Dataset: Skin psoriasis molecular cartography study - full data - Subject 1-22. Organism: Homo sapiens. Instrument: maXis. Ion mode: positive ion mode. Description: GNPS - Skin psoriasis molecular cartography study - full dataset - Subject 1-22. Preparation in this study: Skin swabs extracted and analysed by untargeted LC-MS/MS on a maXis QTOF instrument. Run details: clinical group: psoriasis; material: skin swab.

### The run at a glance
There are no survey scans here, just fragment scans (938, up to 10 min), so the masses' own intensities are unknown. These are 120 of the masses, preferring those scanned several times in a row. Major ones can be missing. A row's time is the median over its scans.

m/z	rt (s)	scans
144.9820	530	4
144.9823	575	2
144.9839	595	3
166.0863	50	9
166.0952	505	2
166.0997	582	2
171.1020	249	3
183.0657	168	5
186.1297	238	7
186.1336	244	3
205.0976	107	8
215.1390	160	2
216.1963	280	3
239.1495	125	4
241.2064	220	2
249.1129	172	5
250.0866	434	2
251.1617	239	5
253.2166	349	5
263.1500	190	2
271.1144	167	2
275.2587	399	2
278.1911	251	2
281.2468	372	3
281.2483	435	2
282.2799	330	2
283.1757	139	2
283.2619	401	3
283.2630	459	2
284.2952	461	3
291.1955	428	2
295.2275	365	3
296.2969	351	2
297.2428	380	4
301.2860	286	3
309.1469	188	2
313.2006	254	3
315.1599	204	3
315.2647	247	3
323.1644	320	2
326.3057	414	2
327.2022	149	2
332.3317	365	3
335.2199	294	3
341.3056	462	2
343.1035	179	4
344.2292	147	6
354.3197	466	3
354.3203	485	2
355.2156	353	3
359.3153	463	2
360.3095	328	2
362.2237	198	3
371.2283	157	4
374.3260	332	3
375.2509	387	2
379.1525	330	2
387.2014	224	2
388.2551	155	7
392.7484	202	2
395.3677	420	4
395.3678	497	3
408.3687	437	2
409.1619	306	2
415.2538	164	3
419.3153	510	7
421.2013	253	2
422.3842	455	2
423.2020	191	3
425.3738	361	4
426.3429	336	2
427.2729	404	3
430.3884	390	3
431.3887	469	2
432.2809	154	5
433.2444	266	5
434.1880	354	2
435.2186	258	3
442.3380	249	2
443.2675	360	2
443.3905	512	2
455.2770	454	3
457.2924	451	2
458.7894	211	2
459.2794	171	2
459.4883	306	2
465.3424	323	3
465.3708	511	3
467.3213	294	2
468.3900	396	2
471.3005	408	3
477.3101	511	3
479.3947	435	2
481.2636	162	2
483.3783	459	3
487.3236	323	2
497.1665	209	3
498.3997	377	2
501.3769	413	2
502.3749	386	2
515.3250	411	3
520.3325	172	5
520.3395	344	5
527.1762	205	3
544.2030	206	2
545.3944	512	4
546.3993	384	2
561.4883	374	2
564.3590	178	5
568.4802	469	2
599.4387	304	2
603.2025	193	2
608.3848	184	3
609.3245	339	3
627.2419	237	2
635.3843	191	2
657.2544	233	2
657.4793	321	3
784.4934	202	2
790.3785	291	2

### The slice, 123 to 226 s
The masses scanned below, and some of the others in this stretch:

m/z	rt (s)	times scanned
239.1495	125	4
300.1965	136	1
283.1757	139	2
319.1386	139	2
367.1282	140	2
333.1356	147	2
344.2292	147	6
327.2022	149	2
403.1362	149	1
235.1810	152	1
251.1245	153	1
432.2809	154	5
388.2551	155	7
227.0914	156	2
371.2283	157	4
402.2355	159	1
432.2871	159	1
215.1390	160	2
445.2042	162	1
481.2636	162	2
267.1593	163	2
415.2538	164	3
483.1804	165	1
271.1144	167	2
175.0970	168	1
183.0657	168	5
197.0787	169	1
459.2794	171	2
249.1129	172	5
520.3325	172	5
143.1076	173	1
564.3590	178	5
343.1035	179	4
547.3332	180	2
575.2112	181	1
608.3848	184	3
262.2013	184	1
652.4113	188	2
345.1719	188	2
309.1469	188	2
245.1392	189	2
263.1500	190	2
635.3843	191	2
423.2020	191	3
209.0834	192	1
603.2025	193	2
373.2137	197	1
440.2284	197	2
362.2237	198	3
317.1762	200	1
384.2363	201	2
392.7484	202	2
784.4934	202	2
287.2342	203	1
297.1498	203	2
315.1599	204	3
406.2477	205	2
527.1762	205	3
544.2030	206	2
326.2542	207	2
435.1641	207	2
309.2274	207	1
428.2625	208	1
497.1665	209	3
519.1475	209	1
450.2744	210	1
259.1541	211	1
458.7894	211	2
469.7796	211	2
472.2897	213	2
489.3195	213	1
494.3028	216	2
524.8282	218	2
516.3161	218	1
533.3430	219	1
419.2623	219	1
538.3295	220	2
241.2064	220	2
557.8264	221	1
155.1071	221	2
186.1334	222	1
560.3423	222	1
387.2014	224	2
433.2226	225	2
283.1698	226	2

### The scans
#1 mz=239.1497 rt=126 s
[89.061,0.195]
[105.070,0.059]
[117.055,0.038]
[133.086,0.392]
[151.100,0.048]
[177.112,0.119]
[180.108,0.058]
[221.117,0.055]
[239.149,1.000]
[M+H]+ of C10H22O6, probably pentaethylene glycol, OCCOCCOCCOCCOCCO. Class: Organooxygen compounds.
Candidates for C10H22O6 [M+H]+, with the chance of each: pentaethylene glycol, OCCOCCOCCOCCOCCO 86%; not listed 14%
Assigned peaks: 105.070 C8H9+; 117.055 C5H9O3+; 133.086 C6H13O3+ (piece *CCOCCOCCO); 177.112 C8H17O4+ (piece *CCOCCOCCOCCO); 239.149 C10H23O6+ precursor

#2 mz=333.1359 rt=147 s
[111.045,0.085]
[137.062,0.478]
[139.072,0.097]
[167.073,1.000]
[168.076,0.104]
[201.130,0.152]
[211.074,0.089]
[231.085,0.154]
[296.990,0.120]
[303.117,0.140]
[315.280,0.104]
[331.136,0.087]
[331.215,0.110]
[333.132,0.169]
Composition C18H21O6+; not identified further. A better scan would help confirm this. Some main peaks are unassigned, so the spectrum may be mixed.

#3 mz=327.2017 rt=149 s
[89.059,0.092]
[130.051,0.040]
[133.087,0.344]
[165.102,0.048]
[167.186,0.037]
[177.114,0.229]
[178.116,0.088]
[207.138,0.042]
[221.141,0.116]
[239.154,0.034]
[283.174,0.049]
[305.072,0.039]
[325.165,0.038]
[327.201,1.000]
Composition C14H31O8+; not identified further. A better scan would help confirm this.

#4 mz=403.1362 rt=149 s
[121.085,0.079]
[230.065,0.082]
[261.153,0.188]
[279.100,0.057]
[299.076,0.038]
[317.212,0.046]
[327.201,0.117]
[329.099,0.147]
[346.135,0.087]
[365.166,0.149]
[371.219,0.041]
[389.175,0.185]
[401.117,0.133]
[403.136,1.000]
Ion formula probably C19H24NaO8+.

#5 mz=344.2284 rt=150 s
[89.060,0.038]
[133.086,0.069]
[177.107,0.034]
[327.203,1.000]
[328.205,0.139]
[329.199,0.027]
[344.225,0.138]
C14H30O8, seen as [M+NH4]+; assigned to heptaethylene glycol, OCCOCCOCCOCCOCCOCCOCCO. Class: Organooxygen compounds.
Candidates for C14H30O8 [M+NH4]+, with the chance of each: heptaethylene glycol, OCCOCCOCCOCCOCCOCCOCCO 95%; not listed 5%
Assigned peaks: 133.086 C6H13O3+ (piece *CCOCCOCCO); 327.203 C14H31O8+; 344.225 C14H34NO8+ precursor

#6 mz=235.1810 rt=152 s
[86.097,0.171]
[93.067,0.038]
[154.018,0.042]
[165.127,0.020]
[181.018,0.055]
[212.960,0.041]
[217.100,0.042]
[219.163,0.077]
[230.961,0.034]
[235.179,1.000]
Ion formula probably C14H23N2O+.

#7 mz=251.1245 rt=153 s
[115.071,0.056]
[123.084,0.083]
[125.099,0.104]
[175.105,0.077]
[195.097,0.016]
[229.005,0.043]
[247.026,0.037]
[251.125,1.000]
Ion formula probably C12H20NaO4+. A better scan would help confirm this.

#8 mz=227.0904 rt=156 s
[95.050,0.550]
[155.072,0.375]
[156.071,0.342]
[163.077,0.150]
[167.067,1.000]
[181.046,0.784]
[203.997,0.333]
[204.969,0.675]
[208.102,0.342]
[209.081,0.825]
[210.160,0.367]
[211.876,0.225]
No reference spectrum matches. No formula scored well. Mass differences fit H2O to 209.081. Low-mass fragments fit 95.050 C6H7O+.

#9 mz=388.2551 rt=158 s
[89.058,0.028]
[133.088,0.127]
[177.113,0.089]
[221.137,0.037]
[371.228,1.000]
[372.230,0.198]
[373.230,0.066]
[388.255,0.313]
[M+NH4]+ of C16H34O9, probably Octaethylene glycol, OCCOCCOCCOCCOCCOCCOCCOCCO. Class: Organooxygen compounds.
Candidates for C16H34O9 [M+NH4]+, with the chance of each: Octaethylene glycol, OCCOCCOCCOCCOCCOCCOCCOCCO 89%; not listed 11%
Assigned peaks: 371.228 C16H35O9+; 388.255 C16H38NO9+ precursor

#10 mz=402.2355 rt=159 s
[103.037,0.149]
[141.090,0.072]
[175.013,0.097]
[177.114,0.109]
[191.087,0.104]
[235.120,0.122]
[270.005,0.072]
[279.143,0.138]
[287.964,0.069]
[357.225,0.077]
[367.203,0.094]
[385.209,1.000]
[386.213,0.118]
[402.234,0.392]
Ion formula probably C20H33N3NaO4+. A better scan would help confirm this.
Assigned peaks: 191.087 C15H11+; 235.120 C13H17NO3+•; 385.209 C20H30N2NaO4+; 402.234 C20H33N3NaO4+ precursor

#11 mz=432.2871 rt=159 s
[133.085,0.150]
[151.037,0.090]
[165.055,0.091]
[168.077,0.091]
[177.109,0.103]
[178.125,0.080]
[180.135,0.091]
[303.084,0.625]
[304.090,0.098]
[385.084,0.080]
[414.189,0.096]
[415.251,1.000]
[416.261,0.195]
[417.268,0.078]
Ion formula probably C24H38N3O4+. A better scan would help confirm this.

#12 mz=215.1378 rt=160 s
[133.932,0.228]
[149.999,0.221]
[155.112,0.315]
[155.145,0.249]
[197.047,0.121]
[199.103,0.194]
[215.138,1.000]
Ion formula probably C10H19N2O3+. A better scan would help confirm this. Some main peaks are unassigned, so the spectrum may be mixed.

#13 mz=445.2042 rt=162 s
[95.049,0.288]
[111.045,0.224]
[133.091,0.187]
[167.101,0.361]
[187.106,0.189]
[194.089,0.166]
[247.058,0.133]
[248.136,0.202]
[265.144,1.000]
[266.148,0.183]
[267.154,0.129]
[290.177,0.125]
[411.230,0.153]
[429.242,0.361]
Composition C21H33O10+; not identified further. A better scan would help confirm this. Some main peaks are unassigned, so the spectrum may be mixed.

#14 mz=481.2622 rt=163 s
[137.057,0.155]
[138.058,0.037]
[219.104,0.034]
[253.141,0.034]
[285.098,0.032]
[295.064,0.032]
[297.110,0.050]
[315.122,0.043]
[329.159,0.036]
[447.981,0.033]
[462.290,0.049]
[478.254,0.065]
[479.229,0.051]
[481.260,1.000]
Ion formula probably C20H42NaO11+. Another ion of the same compound would help confirm this.

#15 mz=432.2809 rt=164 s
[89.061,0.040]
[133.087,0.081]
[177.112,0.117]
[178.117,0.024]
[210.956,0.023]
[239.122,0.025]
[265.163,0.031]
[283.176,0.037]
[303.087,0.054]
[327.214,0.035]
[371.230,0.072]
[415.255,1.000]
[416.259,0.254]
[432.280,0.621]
Ion formula probably C18H42NO10+. Another ion of the same compound would help confirm this.
Assigned peaks: 133.087 C6H13O3+; 177.112 C8H17O4+; 415.255 C18H39O10+; 432.280 C18H42NO10+ precursor

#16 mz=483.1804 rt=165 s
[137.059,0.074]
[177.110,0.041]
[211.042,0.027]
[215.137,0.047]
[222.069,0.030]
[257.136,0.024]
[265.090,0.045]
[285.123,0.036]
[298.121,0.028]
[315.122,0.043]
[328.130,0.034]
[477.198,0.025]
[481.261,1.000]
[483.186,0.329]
Ion formula probably C21H32NaO11+. Another ion of the same compound would help confirm this. Some main peaks are unassigned, so the spectrum may be mixed.

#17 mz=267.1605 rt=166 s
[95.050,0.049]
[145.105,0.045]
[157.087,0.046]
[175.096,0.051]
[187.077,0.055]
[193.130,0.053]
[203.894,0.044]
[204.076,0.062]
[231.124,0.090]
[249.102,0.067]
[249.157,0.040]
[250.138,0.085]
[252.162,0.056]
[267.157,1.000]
Ion formula probably C15H23O4+. A better scan would help confirm this.

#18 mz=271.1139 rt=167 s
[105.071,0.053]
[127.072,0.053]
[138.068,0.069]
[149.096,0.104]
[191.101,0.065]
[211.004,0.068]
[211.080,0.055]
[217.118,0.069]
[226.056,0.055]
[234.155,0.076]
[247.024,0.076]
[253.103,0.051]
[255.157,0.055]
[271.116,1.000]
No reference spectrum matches. No formula scored well. Mass differences fit H2O to 253.103, C2H7N to 226.056.

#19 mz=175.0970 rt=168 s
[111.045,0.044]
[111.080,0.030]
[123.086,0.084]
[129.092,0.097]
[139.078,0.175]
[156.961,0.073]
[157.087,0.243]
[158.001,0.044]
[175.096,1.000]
Likely formula C8H14O4 ([M+H]+, ion C8H15O4+).
Candidates for C8H14O4 [M+H]+, with the chance of each: 1,2-dihydroxy-6-methylheptane-3,4-dione, CC(C)CC(=O)C(=O)C(O)CO 12%; 1,2-dihydroxyoctane-3,4-dione, CCCCC(=O)C(=O)C(O)CO 5%; not listed 83%
Assigned peaks: 111.045 C6H7O2+; 111.080 C7H11O+; 129.092 C7H13O2+; 157.087 C8H13O3+; 175.096 C8H15O4+ precursor

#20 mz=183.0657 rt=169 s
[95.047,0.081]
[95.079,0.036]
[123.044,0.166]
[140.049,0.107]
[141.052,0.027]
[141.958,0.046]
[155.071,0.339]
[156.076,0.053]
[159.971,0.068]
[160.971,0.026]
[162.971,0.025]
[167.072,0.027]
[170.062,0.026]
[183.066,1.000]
[M+H]+ of C9H10O4; best candidate, uncertain: Syringaldehyde, COc1cc(C=O)cc(OC)c1O. Class: Phenols. A better scan would help confirm this.
Candidates for C9H10O4 [M+H]+, with the chance of each: Syringaldehyde, COc1cc(C=O)cc(OC)c1O 64%; not listed 36%
Assigned peaks: 123.044 C7H7O2+; 155.071 C8H11O3+; 183.066 C9H11O4+ precursor

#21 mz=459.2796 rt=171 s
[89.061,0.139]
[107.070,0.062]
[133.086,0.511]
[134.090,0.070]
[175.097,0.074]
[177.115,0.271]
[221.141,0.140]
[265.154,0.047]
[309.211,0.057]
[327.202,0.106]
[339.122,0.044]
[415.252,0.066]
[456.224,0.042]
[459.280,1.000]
[M+H]+ of C20H42O11, probably decaethylene glycol, OCCOCCOCCOCCOCCOCCOCCOCCOCCOCCO. Class: Organooxygen compounds.
Candidates for C20H42O11 [M+H]+, with the chance of each: decaethylene glycol, OCCOCCOCCOCCOCCOCCOCCOCCOCCOCCO 82%; not listed 18%
Assigned peaks: 89.061 C4H9O2+ (piece *CCOCCO); 107.070 C4H11O3+ (piece *OCCOCCO); 133.086 C6H13O3+ (piece *CCOCCOCCO); 175.097 C8H15O4+; 327.202 C14H31O8+ (piece *OCCOCCOCCOCCOCCOCCOCCO); 415.252 C18H39O10+; 459.280 C20H43O11+ precursor

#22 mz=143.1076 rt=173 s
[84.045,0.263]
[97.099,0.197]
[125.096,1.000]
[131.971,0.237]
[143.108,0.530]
Ion formula probably C8H15O2+. A better scan would help confirm this.
Candidates for C8H14O2 [M+H]+, with the chance of each: CCCC1CCCC(=O)O1 16%; gamma-Octanolactone, CCCCC1CCC(=O)O1 4%; not listed 80%
Assigned peaks: 125.096 C8H13O+; 143.108 C8H15O2+ precursor

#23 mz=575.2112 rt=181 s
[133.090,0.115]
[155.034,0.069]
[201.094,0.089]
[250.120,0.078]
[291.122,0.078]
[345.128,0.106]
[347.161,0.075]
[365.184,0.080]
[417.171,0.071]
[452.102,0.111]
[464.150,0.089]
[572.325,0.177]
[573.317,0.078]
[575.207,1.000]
Ion formula probably C27H36NaO12+. Another ion of the same compound would help confirm this.

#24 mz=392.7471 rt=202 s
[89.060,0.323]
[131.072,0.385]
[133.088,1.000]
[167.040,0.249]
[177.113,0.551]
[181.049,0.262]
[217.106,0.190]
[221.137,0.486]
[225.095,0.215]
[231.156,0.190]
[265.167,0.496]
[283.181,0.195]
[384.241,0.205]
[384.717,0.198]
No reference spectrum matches. No formula scored well. Low-mass fragments fit 89.060 C4H9O2+.

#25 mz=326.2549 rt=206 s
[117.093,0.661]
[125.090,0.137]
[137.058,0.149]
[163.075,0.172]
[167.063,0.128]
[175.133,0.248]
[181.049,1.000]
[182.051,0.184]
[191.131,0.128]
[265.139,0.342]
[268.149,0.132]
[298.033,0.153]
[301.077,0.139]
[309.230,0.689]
Ion formula probably C15H36NO6+. A better scan would help confirm this. Some main peaks are unassigned, so the spectrum may be mixed.

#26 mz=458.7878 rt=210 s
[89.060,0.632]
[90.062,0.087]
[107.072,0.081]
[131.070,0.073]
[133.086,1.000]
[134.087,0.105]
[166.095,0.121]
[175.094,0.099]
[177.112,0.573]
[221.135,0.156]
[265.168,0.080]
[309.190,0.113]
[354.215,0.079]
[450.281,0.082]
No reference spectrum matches. No formula scored well. Low-mass fragments fit 89.060 C4H9O2+.

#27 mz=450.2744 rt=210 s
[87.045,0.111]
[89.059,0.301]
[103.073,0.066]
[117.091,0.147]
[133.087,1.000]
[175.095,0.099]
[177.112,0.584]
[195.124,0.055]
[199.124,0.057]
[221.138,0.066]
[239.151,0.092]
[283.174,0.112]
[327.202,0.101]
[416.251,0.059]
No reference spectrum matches. No formula scored well. Low-mass fragments fit 89.059 C4H9O2+, 87.045 C4H7O2+.

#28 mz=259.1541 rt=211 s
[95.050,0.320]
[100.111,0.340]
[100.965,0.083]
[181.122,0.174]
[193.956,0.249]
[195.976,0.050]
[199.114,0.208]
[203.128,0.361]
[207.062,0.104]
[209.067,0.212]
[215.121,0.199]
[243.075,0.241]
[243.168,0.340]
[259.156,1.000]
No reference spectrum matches. No formula scored well. Low-mass fragments fit 100.111 C6H14N+, 95.050 C6H7O+.

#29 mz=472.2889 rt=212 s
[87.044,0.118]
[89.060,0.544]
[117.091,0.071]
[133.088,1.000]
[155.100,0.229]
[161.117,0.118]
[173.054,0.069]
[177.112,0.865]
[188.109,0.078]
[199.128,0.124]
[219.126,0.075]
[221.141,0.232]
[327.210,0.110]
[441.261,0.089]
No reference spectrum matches. No formula scored well. Low-mass fragments fit 89.060 C4H9O2+, 87.044 C4H7O2+.

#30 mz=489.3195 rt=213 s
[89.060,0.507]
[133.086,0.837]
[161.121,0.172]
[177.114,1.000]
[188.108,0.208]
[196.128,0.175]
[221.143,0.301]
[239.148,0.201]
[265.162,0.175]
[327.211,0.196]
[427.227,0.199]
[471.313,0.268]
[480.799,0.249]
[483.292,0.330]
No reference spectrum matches. No formula scored well. Low-mass fragments fit 89.060 C4H9O2+.

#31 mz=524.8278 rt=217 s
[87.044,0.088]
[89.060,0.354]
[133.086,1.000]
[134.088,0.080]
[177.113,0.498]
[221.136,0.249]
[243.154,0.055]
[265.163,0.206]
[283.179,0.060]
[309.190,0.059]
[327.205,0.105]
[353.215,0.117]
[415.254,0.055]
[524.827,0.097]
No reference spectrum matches. No formula scored well. Low-mass fragments fit 89.060 C4H9O2+, 87.044 C4H7O2+.

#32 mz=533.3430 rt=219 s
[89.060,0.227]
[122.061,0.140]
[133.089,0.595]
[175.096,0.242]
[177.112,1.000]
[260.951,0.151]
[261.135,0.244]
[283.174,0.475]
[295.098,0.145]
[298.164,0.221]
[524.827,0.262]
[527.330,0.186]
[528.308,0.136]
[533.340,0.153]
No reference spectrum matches. No formula scored well. Low-mass fragments fit 89.060 C4H9O2+.

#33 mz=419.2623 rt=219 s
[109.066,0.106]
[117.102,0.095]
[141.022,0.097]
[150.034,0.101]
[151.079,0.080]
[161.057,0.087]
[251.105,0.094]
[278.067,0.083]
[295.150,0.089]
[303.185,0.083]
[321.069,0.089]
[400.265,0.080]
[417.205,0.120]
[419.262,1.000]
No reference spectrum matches. No formula scored well. Low-mass fragments fit 117.102 C5H13N2O+.

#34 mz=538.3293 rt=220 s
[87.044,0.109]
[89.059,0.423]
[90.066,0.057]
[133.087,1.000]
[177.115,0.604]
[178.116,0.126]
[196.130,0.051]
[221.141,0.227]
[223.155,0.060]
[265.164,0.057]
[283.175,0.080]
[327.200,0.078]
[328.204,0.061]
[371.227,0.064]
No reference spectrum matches. No formula scored well. Low-mass fragments fit 89.059 C4H9O2+, 87.044 C4H7O2+.

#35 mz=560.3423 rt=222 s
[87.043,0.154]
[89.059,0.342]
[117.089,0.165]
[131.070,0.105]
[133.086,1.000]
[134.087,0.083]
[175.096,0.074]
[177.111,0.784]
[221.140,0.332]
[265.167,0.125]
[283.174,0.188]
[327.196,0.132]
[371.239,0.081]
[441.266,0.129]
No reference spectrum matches. No formula scored well. Low-mass fragments fit 89.059 C4H9O2+, 87.043 C4H7O2+.

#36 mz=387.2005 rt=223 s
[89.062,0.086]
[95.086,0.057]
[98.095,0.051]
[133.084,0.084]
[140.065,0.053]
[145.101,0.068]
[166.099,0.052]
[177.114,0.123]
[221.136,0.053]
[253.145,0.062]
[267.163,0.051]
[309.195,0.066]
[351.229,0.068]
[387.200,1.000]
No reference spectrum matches. No formula scored well. Low-mass fragments fit 145.101 C11H13+, 98.095 C6H12N+, 95.086 C7H11+.

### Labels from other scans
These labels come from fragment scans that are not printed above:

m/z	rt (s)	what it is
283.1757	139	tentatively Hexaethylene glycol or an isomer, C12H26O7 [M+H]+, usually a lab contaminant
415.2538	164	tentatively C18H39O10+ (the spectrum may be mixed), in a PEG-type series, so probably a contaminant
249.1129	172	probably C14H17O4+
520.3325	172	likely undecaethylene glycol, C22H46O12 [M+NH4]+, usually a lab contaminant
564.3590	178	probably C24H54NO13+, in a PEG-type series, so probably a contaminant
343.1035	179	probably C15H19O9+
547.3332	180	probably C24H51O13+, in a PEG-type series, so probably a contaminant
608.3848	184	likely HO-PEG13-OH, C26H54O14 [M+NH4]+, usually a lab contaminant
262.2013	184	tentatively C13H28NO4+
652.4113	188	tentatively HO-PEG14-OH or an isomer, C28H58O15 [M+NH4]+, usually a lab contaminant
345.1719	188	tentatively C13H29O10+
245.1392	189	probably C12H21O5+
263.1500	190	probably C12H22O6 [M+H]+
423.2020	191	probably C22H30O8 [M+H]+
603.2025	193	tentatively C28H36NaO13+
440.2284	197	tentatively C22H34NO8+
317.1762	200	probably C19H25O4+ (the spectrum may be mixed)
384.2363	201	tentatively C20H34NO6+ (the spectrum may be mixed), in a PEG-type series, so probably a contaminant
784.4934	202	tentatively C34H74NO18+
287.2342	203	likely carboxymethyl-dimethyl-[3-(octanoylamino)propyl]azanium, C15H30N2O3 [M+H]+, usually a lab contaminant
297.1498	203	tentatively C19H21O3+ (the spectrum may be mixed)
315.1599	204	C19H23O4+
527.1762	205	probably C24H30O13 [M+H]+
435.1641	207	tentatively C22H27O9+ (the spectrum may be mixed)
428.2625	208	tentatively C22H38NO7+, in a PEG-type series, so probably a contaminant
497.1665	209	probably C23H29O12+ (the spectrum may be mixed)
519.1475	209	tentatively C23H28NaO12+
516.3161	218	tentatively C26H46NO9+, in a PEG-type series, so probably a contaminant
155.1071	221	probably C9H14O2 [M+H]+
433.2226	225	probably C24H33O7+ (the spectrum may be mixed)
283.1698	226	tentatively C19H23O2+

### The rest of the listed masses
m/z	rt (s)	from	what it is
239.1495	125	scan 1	likely pentaethylene glycol, C10H22O6 [M+H]+, usually a lab contaminant
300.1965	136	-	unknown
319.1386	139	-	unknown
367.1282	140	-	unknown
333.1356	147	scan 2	probably C18H21O6+ (the spectrum may be mixed)
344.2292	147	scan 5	heptaethylene glycol, C14H30O8 [M+NH4]+, usually a lab contaminant
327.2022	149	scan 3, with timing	probably [M+H]+ of the molecule that gives 344.2292 (heptaethylene glycol), usually a lab contaminant
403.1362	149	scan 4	tentatively C19H24NaO8+
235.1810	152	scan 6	tentatively C14H23N2O+
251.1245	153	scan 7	tentatively C12H20NaO4+
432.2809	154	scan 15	tentatively C18H42NO10+
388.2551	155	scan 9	likely Octaethylene glycol, C16H34O9 [M+NH4]+, usually a lab contaminant
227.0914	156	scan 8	unknown
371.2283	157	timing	probably [M+H]+ of the molecule that gives 388.2551 (likely Octaethylene glycol), usually a lab contaminant
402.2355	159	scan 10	tentatively C20H33N3NaO4+
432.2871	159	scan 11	tentatively C24H38N3O4+
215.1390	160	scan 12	tentatively C10H19N2O3+ (the spectrum may be mixed)
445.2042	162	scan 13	probably C21H33O10+ (the spectrum may be mixed)
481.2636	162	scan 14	tentatively C20H42NaO11+
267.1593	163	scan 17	tentatively C15H23O4+
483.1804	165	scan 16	tentatively C21H32NaO11+ (the spectrum may be mixed)
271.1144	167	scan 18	unknown
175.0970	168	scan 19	probably C8H14O4 [M+H]+
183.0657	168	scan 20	tentatively Syringaldehyde, C9H10O4 [M+H]+
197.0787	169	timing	probably [M+Na]+ of the molecule that gives 175.0970 (C8H14O4)
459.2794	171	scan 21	likely decaethylene glycol, C20H42O11 [M+H]+, usually a lab contaminant
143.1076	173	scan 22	tentatively C8H15O2+
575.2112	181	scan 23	tentatively C27H36NaO12+
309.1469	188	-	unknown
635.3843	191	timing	probably [M+H]+ of the molecule that gives 652.4113 (tentatively HO-PEG14-OH or an isomer), usually a lab contaminant
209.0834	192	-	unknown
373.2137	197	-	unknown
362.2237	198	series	probably an ethoxylated polymer, in a series with steps of C2H4O
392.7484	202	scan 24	unknown
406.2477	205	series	probably an ethoxylated polymer, in a series with steps of C2H4O
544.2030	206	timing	probably [M+NH4]+ of the molecule that gives 527.1762 (C24H30O13)
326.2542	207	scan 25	tentatively C15H36NO6+ (the spectrum may be mixed)
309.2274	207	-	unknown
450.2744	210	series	probably an ethoxylated polymer, in a series with steps of C2H4O
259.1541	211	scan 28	unknown
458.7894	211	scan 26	unknown
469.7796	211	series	probably an ethoxylated polymer, in a series with steps of C2H4O
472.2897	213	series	probably an ethoxylated polymer, in a series with steps of C2H4O
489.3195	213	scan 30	unknown
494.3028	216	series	probably an ethoxylated polymer, in a series with steps of C2H4O
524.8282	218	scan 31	unknown
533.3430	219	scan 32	unknown
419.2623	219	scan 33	unknown
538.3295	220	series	probably an ethoxylated polymer, in a series with steps of C2H4O
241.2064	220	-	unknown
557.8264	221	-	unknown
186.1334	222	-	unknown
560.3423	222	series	probably an ethoxylated polymer, in a series with steps of C2H4O
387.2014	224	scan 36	unknown

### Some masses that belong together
- At 147 s, 2 masses probably come from one molecule, heptaethylene glycol (C14H30O8), usually a lab contaminant: 344.2292 [M+NH4]+ and 327.2022 [M+H]+.
- At 155 s, 2 masses probably come from one molecule, likely Octaethylene glycol (C16H34O9), usually a lab contaminant: 388.2551 [M+NH4]+ and 371.2283 [M+H]+.
- At 168 s, 2 masses probably come from one molecule, C8H14O4: 175.0970 [M+H]+ and 197.0787 [M+Na]+.
- At 188 s, 2 masses probably come from one molecule, tentatively HO-PEG14-OH or an isomer (C28H58O15), usually a lab contaminant: 652.4113 [M+NH4]+ and 635.3843 [M+H]+.
- At 205 s, 2 masses probably come from one molecule, C24H30O13: 527.1762 [M+H]+ and 544.2030 [M+NH4]+.